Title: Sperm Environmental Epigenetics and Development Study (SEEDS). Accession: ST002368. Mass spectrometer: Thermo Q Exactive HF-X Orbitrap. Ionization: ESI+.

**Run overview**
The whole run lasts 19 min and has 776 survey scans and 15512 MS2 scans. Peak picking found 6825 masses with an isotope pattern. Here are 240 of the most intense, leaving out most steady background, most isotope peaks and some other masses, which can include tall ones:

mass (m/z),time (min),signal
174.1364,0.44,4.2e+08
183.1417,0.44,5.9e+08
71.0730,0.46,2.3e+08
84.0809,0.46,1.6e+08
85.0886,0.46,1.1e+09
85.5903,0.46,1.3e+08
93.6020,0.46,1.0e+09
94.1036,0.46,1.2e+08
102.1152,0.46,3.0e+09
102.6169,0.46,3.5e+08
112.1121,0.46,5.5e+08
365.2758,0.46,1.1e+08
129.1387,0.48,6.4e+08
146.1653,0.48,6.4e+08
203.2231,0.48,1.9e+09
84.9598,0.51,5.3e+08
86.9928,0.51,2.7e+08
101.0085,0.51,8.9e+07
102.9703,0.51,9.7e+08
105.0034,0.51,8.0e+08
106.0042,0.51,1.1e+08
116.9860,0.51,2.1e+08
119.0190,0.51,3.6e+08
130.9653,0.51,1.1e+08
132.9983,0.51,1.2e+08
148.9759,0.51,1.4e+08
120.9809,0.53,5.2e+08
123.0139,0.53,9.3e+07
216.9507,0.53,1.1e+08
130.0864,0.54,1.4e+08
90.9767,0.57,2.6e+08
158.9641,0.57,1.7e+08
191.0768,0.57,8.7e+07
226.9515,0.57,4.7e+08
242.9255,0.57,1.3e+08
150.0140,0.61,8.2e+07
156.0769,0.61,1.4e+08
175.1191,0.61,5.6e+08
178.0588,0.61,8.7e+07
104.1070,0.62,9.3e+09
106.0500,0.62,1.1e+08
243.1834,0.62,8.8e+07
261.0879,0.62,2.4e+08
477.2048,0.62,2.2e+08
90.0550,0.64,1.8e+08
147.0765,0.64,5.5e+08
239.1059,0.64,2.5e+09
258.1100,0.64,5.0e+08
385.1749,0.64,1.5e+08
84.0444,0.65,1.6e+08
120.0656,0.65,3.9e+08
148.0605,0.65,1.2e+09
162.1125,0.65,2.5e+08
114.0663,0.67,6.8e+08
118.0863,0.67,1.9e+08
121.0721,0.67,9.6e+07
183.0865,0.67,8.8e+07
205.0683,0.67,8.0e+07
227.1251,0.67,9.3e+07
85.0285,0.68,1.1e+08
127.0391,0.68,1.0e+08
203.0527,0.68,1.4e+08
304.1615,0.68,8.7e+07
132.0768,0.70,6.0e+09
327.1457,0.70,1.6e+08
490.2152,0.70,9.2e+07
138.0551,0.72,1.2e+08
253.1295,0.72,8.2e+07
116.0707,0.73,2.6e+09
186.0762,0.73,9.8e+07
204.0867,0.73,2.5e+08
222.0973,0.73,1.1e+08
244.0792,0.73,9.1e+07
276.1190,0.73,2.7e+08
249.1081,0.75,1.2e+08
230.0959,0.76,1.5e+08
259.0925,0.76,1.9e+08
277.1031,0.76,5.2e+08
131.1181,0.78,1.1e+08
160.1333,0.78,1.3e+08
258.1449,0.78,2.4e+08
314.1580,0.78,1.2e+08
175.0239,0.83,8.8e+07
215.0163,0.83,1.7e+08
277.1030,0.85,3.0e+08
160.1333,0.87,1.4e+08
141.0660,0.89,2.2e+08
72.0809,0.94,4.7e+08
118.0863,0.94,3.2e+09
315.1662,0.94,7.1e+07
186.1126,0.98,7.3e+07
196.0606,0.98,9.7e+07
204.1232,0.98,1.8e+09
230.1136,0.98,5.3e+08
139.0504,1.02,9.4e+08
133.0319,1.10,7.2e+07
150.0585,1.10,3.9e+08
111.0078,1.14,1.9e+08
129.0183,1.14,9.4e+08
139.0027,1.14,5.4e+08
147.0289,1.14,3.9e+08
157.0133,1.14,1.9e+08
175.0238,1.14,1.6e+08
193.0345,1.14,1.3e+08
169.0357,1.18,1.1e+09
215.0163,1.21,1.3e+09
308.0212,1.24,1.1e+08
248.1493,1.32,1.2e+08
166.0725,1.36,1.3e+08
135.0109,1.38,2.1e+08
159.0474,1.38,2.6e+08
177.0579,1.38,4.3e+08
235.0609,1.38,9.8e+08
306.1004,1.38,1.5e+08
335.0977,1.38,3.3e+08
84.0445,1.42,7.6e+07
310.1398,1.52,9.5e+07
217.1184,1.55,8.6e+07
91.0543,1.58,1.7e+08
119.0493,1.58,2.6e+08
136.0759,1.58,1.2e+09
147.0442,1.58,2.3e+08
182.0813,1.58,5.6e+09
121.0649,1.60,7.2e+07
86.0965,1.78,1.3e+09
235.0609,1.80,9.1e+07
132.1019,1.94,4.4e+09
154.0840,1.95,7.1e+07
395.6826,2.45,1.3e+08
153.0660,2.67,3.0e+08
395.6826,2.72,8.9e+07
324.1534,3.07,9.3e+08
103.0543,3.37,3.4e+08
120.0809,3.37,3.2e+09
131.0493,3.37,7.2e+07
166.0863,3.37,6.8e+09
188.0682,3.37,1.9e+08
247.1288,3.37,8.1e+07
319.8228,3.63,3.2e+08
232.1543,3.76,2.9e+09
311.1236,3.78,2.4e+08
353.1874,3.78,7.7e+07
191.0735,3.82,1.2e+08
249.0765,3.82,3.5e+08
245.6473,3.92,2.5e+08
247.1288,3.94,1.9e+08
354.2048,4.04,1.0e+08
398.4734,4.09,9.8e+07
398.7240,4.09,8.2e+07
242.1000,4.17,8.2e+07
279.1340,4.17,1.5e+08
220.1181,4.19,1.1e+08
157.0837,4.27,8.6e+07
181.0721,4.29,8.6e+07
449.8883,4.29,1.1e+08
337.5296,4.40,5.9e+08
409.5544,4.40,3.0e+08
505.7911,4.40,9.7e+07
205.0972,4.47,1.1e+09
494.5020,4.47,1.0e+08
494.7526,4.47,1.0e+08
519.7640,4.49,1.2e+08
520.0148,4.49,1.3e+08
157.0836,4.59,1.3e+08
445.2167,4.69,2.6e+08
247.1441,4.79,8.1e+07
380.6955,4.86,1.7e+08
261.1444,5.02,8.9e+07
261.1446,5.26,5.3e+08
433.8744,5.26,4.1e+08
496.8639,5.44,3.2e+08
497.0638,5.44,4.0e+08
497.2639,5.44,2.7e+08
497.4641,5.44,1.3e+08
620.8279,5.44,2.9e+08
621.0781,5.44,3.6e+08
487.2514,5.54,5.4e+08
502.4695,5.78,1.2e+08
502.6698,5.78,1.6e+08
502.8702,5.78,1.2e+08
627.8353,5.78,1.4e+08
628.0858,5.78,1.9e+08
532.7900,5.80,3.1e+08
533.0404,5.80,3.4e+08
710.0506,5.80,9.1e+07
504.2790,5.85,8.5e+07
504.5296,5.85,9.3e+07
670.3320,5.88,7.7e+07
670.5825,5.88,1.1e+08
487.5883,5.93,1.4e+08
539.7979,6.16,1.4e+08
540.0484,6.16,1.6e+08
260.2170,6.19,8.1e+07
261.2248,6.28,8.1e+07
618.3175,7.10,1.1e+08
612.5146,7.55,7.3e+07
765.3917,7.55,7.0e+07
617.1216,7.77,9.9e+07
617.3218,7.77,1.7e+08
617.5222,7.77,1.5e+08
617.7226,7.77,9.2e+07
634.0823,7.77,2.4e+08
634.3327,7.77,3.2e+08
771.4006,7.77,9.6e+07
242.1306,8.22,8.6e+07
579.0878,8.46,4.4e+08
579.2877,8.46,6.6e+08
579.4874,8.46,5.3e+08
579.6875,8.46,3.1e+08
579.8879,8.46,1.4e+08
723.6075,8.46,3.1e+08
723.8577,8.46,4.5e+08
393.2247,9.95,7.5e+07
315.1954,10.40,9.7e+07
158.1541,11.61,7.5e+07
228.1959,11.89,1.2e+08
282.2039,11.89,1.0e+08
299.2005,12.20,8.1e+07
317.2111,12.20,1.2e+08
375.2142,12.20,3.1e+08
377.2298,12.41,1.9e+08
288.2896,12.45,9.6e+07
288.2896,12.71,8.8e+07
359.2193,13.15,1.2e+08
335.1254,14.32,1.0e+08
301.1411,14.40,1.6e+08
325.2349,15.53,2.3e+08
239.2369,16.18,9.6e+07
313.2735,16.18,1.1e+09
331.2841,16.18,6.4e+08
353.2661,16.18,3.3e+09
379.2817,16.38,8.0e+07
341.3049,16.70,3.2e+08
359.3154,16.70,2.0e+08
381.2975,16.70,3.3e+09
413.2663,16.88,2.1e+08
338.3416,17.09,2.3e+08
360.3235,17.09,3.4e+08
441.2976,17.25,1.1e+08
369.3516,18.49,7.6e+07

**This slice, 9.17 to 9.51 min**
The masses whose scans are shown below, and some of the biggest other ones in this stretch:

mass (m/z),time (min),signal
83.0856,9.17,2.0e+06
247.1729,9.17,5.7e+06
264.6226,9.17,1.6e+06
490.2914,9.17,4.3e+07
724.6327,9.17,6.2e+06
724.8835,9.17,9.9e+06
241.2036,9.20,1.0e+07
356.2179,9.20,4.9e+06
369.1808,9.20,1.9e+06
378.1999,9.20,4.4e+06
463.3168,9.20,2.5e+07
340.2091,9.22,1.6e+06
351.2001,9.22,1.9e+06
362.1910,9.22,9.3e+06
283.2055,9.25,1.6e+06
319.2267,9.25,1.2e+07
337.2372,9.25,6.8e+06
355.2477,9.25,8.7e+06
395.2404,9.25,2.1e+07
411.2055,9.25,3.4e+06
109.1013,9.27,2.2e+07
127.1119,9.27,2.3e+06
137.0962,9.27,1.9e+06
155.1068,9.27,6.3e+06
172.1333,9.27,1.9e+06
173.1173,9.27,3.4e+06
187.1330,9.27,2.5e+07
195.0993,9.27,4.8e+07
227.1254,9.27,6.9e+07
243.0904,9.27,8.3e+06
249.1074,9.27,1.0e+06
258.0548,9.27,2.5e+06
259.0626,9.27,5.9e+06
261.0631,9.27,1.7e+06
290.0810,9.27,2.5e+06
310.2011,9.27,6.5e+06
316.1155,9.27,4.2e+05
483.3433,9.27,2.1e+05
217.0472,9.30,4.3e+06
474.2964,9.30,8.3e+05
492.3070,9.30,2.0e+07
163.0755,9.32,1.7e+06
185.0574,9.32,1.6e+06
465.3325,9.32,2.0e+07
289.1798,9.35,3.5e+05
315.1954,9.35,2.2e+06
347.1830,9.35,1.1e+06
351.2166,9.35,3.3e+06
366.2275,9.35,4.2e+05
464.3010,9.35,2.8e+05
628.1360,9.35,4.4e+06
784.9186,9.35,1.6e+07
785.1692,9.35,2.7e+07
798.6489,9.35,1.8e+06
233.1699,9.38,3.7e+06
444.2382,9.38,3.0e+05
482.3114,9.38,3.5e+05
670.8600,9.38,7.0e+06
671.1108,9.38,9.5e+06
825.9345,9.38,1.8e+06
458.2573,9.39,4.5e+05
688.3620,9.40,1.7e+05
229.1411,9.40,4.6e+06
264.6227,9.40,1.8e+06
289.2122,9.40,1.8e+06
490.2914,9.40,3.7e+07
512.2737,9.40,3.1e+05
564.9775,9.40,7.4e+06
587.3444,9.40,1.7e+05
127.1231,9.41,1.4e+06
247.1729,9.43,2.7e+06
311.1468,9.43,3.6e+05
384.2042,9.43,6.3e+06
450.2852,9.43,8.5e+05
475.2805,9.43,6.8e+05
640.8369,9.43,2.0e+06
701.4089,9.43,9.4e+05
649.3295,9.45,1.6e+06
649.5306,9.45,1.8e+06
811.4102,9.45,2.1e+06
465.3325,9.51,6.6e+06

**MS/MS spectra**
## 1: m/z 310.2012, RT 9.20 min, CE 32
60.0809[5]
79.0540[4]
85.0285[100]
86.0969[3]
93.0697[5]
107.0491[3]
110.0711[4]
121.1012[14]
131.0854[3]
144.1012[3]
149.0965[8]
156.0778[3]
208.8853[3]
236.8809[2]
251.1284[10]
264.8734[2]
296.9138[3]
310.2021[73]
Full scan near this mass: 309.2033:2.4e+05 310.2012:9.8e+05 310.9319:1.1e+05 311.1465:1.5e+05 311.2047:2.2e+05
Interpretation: [M+H]+ of CAR 10:3, C17H27NO4 (rule-based lipid annotation).
Assigned peaks: 60.0809 C3H10N+; 85.0285 C4H5O2+; 93.0697 C7H9+; 121.1012 C9H13+ (C8H15NO4 lost); 149.0965 C10H13O+ (C7H15NO3 lost); 251.1284 C14H19O4+ (C3H9N lost); 310.2021 C17H28NO4+ precursor

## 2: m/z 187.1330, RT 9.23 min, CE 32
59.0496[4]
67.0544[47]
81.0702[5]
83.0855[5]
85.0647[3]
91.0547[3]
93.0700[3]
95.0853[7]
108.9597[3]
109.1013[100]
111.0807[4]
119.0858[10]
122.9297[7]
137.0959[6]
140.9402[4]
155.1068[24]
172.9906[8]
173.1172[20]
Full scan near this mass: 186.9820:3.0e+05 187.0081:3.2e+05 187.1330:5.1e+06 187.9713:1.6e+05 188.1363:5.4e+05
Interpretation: Ion C10H19O3+, likely [M+H]+ of C10H18O3; structure open. Estimated probability 0.98.
Assigned peaks: 67.0544 C5H7+ (C5H12O3 lost); 81.0702 C6H9+ (C4H10O3 lost); 83.0855 C6H11+ (C4H8O3 lost); 95.0853 C7H11+ (C3H8O3 lost); 109.1013 C8H13+ (C2H6O3 lost); 119.0858 C9H11+; 137.0959 C9H13O+; 155.1068 C9H15O2+ (CH4O lost); 173.1172 C9H17O3+ (CH2 lost)
Possible structures for C10H18O3 [M+H]+ (probability): Methyl 9-oxononanoate, COC(=O)CCCCCCCC=O, p=0.31; none of these, p=0.69

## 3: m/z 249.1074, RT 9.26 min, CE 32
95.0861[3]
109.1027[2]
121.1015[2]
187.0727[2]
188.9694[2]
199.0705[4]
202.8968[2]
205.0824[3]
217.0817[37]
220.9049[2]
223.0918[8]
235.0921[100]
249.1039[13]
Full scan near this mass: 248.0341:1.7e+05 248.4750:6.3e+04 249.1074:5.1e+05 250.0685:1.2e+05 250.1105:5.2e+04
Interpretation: Tentative composition C8H14N6NaO2+. This ion alone may not settle the call. Estimated probability 0.69.
Assigned peaks: 217.0817 C7H10N6NaO+ (CH4O lost); 223.0918 C6H12N6NaO2+ (C2H2 lost); 235.0921 C7H12N6NaO2+ (CH2 lost)

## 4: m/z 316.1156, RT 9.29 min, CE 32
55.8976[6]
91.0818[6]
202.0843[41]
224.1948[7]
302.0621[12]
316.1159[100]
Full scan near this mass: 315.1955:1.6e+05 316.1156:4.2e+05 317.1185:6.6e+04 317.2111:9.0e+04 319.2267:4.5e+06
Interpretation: Ion C15H19NNaO5+, likely [M+Na]+ of C15H19NO5; structure open. This ion alone may not settle the call. Estimated probability 0.93.
Assigned peaks: 202.0843 C10H13NNaO2+ (C5H6O3 lost); 316.1159 C15H19NNaO5+ precursor

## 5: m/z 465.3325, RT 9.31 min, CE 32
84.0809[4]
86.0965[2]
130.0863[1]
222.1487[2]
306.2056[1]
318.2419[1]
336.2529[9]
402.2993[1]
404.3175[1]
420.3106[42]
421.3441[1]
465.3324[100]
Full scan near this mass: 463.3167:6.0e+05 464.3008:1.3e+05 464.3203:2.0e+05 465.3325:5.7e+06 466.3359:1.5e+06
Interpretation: Tentative composition C26H45N2O5+. Estimated probability 0.83.
Assigned peaks: 84.0809 C5H10N+; 336.2529 C20H34NO3+ (C6H11NO2 lost); 420.3106 C25H42NO4+ (CH3NO lost); 465.3324 C26H45N2O5+ precursor

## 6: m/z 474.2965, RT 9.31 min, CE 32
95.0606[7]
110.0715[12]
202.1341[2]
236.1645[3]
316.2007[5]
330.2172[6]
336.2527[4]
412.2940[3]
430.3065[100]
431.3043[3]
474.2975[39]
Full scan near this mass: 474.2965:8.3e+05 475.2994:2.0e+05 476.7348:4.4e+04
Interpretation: The ion is C26H40N3O5+. Estimated probability 0.91.
Assigned peaks: 95.0606 C5H7N2+; 110.0715 C5H8N3+; 330.2172 C19H28N3O2+ (C7H12O3 lost); 336.2527 C20H34NO3+ (C6H6N2O2 lost); 430.3065 C25H40N3O3+ (CO2 lost); 474.2975 C26H40N3O5+ precursor

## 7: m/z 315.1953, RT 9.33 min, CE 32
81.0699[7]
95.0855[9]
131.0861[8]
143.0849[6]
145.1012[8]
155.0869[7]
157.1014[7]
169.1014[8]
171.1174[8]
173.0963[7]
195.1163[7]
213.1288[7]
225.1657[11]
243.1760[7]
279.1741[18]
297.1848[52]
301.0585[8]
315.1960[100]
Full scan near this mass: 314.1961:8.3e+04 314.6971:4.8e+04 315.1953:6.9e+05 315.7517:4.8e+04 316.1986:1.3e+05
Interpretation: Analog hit: Prostaglandin E2 | CCCCCC(O)C=CC1C(O)CC(=O)C1CC=CCCCC(=O)O | [M+H-2H2O]+ | delta -2.0157 | -H2. That gives C20H27O3+. Treat the relationship as a lead only.
Assigned peaks: 81.0699 C6H9+; 95.0855 C7H11+; 131.0861 C10H11+ (C10H16O3 lost); 143.0849 C11H11+ (C9H16O3 lost); 145.1012 C11H13+ (C9H14O3 lost); 157.1014 C12H13+ (C8H14O3 lost); 169.1014 C13H13+ (C7H14O3 lost); 173.0963 C12H13O+ (C8H14O2 lost); 279.1741 C20H23O+ (2 H2O lost); 297.1848 C20H25O2+ (H2O lost); 315.1960 C20H27O3+ precursor

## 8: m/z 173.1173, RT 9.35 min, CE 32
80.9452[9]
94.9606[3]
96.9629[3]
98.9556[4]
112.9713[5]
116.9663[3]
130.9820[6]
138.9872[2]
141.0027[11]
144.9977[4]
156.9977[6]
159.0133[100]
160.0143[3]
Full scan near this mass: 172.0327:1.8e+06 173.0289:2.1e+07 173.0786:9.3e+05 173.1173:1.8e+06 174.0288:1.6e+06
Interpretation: Appears at about the same time as scan 2, whose fragments include this mass, so it may be a piece formed before the scan. Going by this scan only: The ion is C9H17O3+. Possibly formed in the source. Some main peaks are unassigned, so the spectrum may be mixed. The spectrum may be mixed.

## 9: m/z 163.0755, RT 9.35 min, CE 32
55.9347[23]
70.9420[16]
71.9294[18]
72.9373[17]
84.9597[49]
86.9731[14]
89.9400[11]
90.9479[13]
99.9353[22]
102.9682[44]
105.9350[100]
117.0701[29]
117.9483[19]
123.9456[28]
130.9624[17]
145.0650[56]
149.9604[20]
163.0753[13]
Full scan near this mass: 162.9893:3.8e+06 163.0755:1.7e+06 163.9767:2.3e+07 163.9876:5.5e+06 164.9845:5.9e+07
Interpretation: Ion C10H11O2+, likely [M+H]+ of C10H10O2; structure open. Some main peaks are unassigned, so the spectrum may be mixed. The spectrum may be mixed.

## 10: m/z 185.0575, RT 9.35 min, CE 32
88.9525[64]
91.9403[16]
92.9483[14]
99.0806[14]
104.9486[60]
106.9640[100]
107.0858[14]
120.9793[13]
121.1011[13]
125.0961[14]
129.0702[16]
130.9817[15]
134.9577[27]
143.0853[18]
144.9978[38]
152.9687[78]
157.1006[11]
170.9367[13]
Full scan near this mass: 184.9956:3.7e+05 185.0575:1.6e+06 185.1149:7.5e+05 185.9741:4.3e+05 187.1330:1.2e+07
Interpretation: The ion is C10H10NaO2+. This ion alone may not settle the call. Some main peaks are unassigned, so the spectrum may be mixed. The spectrum may be mixed.

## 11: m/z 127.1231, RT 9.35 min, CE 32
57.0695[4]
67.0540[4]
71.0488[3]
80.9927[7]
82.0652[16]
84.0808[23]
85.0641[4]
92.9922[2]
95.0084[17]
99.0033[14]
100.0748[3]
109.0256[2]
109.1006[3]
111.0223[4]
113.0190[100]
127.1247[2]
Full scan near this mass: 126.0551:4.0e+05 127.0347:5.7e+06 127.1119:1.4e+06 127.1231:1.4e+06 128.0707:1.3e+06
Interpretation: Tentative composition C7H15N2+. This spectrum alone may not be enough to confirm it. Some main peaks are unassigned, so the spectrum may be mixed. The spectrum may be mixed.

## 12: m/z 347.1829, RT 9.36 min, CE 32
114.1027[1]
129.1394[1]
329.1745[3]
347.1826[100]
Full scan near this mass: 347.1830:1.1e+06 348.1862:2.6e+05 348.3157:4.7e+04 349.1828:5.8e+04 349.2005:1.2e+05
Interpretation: Tentative composition C18H28NaO5+. This scan alone may not settle the call.

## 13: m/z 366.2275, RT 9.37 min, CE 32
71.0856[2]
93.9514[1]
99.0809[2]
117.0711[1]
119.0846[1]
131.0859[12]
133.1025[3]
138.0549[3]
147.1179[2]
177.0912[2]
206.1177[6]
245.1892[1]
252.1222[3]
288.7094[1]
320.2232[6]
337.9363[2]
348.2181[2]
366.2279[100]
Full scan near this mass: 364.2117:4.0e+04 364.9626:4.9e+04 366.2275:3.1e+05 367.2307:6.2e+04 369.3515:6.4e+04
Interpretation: Ion C20H32NO5+, likely [M+H]+ of C20H31NO5; structure open. Estimated probability 0.92.
Assigned peaks: 71.0856 C5H11+; 99.0809 C6H11O+; 131.0859 C10H11+; 138.0549 C7H8NO2+; 147.1179 C11H15+; 177.0912 C11H13O2+ (C9H19NO3 lost); 206.1177 C12H16NO2+ (C8H16O3 lost); 320.2232 C19H30NO3+ (CH2O2 lost); 348.2181 C20H30NO4+ (H2O lost); 366.2279 C20H32NO5+ precursor

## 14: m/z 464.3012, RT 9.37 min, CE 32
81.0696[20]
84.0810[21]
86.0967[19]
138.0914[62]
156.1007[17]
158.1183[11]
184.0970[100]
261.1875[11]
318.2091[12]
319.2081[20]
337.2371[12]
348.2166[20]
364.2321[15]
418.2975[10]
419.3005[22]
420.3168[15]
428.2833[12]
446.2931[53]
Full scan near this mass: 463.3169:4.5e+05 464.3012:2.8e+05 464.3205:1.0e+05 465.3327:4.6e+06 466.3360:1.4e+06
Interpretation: By mass alone: 138.0914 C8H12NO+, 86.0967 C5H12N+, 84.0810 C5H10N+, 81.0696 C6H9+. Formula: undetermined. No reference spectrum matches.

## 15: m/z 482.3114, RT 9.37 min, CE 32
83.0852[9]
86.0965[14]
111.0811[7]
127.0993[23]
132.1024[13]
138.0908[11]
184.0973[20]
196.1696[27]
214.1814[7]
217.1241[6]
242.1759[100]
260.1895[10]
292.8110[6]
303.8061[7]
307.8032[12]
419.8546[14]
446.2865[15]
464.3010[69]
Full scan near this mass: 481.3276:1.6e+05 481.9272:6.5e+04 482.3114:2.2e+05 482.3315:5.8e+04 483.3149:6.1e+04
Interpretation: The ion is C26H44NO7+. This scan alone may not settle the call. Estimated probability 0.97.
Assigned peaks: 83.0852 C6H11+; 86.0965 C5H12N+; 111.0811 C7H11O+; 132.1024 C6H14NO2+; 138.0908 C8H12NO+; 184.0973 C9H14NO3+; 196.1696 C12H22NO+; 242.1759 C13H24NO3+; 464.3010 C26H42NO6+ (H2O lost)

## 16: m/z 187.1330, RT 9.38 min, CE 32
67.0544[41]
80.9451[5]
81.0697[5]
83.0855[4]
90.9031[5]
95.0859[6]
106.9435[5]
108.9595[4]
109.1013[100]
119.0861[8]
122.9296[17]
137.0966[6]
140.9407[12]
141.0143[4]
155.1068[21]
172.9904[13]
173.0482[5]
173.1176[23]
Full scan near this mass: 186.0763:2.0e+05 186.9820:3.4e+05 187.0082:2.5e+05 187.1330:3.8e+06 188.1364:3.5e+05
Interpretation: Ion C10H19O3+, likely [M+H]+ of C10H18O3; structure open. Estimated probability 0.94.
Assigned peaks: 67.0544 C5H7+ (C5H12O3 lost); 81.0697 C6H9+ (C4H10O3 lost); 83.0855 C6H11+ (C4H8O3 lost); 95.0859 C7H11+ (C3H8O3 lost); 109.1013 C8H13+ (C2H6O3 lost); 119.0861 C9H11+; 137.0966 C9H13O+; 155.1068 C9H15O2+ (CH4O lost); 173.1176 C9H17O3+ (CH2 lost)
Possible structures for C10H18O3 [M+H]+ (probability): Methyl 9-oxononanoate, COC(=O)CCCCCCCC=O, p=0.18; methyl 8-oxononanoate, COC(=O)CCCCCCC(C)=O, p=0.07; none of these, p=0.75

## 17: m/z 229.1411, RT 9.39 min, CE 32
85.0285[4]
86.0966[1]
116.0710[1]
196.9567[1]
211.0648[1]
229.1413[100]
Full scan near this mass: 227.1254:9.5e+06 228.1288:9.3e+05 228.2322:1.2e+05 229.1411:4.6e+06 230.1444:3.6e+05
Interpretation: Reads as inorganic or metal-containing ion. This scan alone may not settle the call. Estimated probability 0.78.

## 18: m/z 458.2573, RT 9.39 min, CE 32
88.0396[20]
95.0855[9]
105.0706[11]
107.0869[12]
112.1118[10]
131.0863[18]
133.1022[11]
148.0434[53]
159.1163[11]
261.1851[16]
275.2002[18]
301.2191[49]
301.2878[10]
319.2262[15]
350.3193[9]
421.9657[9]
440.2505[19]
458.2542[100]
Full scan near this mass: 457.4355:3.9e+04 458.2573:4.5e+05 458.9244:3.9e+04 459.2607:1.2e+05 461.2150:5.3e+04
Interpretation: By mass alone: 112.1118 C7H14N+, 95.0855 C7H11+, 88.0396 C3H6NO2+. Formula: undetermined. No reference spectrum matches.

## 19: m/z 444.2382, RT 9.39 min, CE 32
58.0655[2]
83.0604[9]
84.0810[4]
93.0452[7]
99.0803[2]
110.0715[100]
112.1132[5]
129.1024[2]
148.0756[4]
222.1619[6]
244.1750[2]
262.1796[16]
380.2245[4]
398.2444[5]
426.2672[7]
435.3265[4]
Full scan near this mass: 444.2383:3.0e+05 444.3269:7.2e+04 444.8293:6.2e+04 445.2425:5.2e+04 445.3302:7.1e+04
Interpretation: The ion is C25H34NO6+. This scan alone may not settle the call.

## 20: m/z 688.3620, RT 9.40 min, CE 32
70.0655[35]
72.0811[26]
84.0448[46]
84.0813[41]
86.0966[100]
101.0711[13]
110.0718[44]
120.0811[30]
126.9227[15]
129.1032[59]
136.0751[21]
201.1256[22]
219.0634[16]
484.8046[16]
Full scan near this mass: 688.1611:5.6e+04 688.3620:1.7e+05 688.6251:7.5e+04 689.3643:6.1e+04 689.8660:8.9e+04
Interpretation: By mass alone: 120.0811 C8H10N+, 110.0718 C5H8N3+, 101.0711 C4H9N2O+, 86.0966 C5H12N+, 84.0813 C5H10N+, 84.0448 C4H6NO+, 72.0811 C4H10N+, 70.0655 C4H8N+. Formula: undetermined. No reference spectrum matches. The spectrum may be mixed.

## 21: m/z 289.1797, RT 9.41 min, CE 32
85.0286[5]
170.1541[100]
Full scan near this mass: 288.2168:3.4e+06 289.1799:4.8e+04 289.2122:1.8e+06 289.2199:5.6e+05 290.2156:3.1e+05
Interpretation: The ion is C18H25O3+. This scan alone may not settle the call. Some main peaks are unassigned, so the spectrum may be mixed. The spectrum may be mixed.

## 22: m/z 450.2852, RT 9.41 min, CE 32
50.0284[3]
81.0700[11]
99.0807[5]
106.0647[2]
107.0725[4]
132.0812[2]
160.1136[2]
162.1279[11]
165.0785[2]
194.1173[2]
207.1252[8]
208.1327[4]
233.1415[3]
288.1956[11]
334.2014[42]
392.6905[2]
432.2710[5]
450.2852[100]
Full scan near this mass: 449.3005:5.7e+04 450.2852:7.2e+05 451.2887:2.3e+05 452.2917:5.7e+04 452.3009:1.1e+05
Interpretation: Tentative composition C25H40NO6+. Estimated probability 0.83.
Assigned peaks: 81.0700 C6H9+; 99.0807 C6H11O+; 106.0647 C7H8N+; 132.0812 C9H10N+; 162.1279 C11H16N+; 194.1173 C11H16NO2+; 207.1252 C12H17NO2+•; 208.1327 C12H18NO2+; 288.1956 C18H26NO2+ (C7H14O4 lost); 334.2014 C19H28NO4+ (C6H12O2 lost); 450.2852 C25H40NO6+ precursor

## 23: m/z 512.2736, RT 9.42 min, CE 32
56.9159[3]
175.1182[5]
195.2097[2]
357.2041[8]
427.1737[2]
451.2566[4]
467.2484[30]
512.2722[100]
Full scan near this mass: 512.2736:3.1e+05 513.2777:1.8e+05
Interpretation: The ion is C26H39N3NaO6+. This ion alone may not settle the call.

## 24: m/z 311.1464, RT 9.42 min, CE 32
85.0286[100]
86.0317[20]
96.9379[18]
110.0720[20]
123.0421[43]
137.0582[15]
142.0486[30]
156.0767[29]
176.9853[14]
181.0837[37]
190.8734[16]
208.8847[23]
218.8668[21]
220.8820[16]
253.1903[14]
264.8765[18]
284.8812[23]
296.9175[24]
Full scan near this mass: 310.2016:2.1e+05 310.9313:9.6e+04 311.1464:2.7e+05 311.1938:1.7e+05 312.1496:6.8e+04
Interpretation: By mass alone: 156.0767 C6H10N3O2+, 85.0286 C4H5O2+. Formula: undetermined. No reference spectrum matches. The spectrum may be mixed.

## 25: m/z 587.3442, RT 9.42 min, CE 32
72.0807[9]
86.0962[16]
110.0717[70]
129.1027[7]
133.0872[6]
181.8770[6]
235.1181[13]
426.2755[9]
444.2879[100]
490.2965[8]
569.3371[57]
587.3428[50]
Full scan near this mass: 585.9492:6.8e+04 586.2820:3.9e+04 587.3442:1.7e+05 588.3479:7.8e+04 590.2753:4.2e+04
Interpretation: By mass alone: 129.1027 C6H13N2O+, 110.0717 C5H8N3+, 86.0962 C5H12N+, 72.0807 C4H10N+. Formula: undetermined. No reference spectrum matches.

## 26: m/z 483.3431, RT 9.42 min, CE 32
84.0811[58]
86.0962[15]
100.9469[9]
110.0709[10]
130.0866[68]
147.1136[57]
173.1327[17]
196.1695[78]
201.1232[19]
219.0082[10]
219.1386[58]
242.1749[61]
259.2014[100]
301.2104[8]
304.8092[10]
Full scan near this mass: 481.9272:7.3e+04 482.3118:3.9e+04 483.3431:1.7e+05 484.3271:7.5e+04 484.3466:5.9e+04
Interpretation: Tentative composition C26H47N2O6+. Estimated probability 0.73.
Assigned peaks: 84.0811 C5H10N+; 86.0962 C5H12N+; 130.0866 C6H12NO2+; 147.1136 C6H15N2O2+; 173.1327 C13H17+; 196.1695 C12H22NO+; 201.1232 C9H17N2O3+; 219.1386 C14H19O2+; 242.1749 C13H24NO3+; 259.2014 C13H27N2O3+

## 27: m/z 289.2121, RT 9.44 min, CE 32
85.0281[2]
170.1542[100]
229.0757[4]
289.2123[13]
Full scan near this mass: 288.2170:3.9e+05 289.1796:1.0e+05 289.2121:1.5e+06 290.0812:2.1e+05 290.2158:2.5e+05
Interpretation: Ion C14H29N2O4+, likely [M+H]+ of C14H28N2O4; structure open. Estimated probability 0.72. Likely class: Carboxylic acids and derivatives.
Assigned peaks: 170.1542 C10H20NO+ (C4H9NO3 lost); 289.2123 C14H29N2O4+ precursor
Possible structures for C14H28N2O4 [M+H]+ (probability): 2-[2-hydroxyethyl-[2-(octanoylamino)ethyl]amino]acetic acid, CCCCCCCC(=O)NCCN(CCO)CC(=O)O, p=0.43; none of these, p=0.57

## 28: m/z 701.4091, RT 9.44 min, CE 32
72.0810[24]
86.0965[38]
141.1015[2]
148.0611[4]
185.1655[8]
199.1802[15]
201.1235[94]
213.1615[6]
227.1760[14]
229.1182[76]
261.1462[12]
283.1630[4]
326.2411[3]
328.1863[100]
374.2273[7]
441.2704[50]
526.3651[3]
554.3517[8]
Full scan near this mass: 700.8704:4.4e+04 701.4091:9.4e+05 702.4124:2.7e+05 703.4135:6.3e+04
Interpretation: Ion C32H57N6O11+, likely [M+H]+ of C32H56N6O11; structure open. Estimated probability 0.99.
Assigned peaks: 72.0810 C4H10N+; 86.0965 C5H12N+; 185.1655 C10H21N2O+; 199.1802 C11H23N2O+; 201.1235 C9H17N2O3+; 227.1760 C12H23N2O2+; 229.1182 C10H17N2O4+; 261.1462 C12H17N6O+; 328.1863 C15H26N3O5+

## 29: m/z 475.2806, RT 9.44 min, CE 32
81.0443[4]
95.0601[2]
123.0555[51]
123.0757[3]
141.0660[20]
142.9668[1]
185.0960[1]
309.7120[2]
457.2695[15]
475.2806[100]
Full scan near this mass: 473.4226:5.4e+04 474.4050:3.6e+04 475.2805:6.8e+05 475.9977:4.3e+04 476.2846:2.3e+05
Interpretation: The ion is C26H39N2O6+. Estimated probability 0.94. Likely class: Prenol lipids.
Assigned peaks: 81.0443 C4H5N2+; 123.0555 C6H7N2O+; 123.0757 C3H11N2O3+; 141.0660 C6H9N2O2+; 457.2695 C26H37N2O5+ (H2O lost); 475.2806 C26H39N2O6+ precursor

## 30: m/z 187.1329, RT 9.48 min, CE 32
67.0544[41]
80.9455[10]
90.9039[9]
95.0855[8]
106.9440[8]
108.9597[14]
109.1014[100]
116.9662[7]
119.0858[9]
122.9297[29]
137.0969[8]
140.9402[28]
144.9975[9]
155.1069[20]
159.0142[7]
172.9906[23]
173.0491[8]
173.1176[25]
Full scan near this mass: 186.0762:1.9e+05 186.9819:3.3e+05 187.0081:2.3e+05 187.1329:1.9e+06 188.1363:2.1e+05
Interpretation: Ion C10H19O3+, likely [M+H]+ of C10H18O3; structure open. Estimated probability 0.94.
Assigned peaks: 67.0544 C5H7+ (C5H12O3 lost); 95.0855 C7H11+ (C3H8O3 lost); 109.1014 C8H13+ (C2H6O3 lost); 119.0858 C9H11+; 137.0969 C9H13O+; 155.1069 C9H15O2+ (CH4O lost); 173.1176 C9H17O3+ (CH2 lost)
Possible structures for C10H18O3 [M+H]+ (probability): Methyl 9-oxononanoate, COC(=O)CCCCCCCC=O, p=0.18; methyl 8-oxononanoate, COC(=O)CCCCCCC(C)=O, p=0.07; none of these, p=0.75

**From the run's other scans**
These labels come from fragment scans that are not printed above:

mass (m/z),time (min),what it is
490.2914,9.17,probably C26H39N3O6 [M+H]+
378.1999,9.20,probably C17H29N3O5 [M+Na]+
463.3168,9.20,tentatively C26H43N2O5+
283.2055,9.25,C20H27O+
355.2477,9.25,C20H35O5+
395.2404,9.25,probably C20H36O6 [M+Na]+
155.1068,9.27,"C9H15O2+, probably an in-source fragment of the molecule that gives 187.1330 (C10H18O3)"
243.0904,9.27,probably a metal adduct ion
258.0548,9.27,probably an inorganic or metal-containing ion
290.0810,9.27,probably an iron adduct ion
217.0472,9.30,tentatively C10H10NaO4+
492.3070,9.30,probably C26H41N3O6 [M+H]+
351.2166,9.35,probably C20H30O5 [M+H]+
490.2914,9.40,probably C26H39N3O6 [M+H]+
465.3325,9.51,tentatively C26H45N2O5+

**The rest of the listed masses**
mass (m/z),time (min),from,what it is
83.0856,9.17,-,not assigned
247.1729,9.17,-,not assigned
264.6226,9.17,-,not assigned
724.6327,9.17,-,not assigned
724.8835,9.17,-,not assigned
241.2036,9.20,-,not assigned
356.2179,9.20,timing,probably [M+H]+ of the molecule that gives 378.1999 (C17H29N3O5)
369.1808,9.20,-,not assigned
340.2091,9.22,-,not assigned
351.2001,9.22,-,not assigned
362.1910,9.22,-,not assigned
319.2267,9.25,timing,probably [M+H-2H2O]+ of the molecule that gives 355.2477 (C20H34O5)
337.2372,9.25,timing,probably [M+H-H2O]+ of the molecule that gives 355.2477 (C20H34O5)
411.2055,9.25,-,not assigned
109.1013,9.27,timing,probably an in-source fragment of the molecule that gives 187.1330 (C10H18O3)
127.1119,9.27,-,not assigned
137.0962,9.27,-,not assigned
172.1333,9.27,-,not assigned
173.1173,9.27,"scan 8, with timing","C9H17O3+, probably an in-source fragment of the molecule that gives 187.1330 (C10H18O3)"
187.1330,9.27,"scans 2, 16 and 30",probably C10H18O3 [M+H]+
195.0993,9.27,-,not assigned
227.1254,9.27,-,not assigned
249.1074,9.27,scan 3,tentatively C8H14N6NaO2+
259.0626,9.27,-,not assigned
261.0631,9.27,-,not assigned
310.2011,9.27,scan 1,"CAR 10:3, C17H27NO4 [M+H]+"
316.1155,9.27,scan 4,probably C15H19NO5 [M+Na]+
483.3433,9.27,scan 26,tentatively C26H47N2O6+
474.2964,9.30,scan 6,C26H40N3O5+
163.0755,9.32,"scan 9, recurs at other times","probably C10H10O2 [M+H]+ (the spectrum may be mixed) (perhaps background, or a peak's tail)"
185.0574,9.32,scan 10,probably C10H10NaO2+ (the spectrum may be mixed)
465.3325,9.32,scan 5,tentatively C26H45N2O5+
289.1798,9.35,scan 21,probably C18H25O3+ (the spectrum may be mixed)
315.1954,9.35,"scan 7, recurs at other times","C20H27O3+ (perhaps background, or a peak's tail)"
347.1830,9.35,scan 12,tentatively C18H28NaO5+
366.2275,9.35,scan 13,probably C20H31NO5 [M+H]+
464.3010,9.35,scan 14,not assigned
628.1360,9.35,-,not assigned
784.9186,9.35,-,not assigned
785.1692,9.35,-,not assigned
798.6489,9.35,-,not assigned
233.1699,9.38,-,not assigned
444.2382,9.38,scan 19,probably C25H34NO6+
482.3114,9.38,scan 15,probably C26H44NO7+
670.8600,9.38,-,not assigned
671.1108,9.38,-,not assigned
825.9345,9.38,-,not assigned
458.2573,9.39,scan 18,not assigned
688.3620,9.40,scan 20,not assigned
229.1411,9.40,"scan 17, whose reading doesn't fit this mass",not assigned
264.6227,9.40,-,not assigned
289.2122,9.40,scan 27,probably C14H28N2O4 [M+H]+
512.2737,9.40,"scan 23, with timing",probably [M+Na]+ of the molecule that gives 490.2914 (C26H39N3O6)
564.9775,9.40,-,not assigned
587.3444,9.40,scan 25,not assigned
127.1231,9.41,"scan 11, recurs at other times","tentatively C7H15N2+ (the spectrum may be mixed) (perhaps background, or a peak's tail)"
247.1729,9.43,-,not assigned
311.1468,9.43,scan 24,not assigned
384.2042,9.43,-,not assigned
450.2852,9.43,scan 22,tentatively C25H40NO6+
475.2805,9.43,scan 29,C26H39N2O6+
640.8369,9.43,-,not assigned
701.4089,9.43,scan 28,probably C32H56N6O11 [M+H]+
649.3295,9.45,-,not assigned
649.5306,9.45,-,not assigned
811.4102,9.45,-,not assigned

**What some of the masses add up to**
- At 9.20 min, 2 masses probably come from one molecule, C17H29N3O5: 378.1999 [M+Na]+ and 356.2179 [M+H]+.
- At 9.25 min, 3 masses probably come from one molecule, C20H34O5: 355.2477 [M+H]+, 337.2372 [M+H-H2O]+ and 319.2267 [M+H-2H2O]+.
- At 9.27 min, 4 masses probably come from one molecule, C10H18O3: 187.1330 [M+H]+, 109.1013 fragment, 155.1068 fragment and 173.1173 fragment.
- At 9.40 min, 2 masses probably come from one molecule, C26H39N3O6: 490.2914 [M+H]+ and 512.2737 [M+Na]+.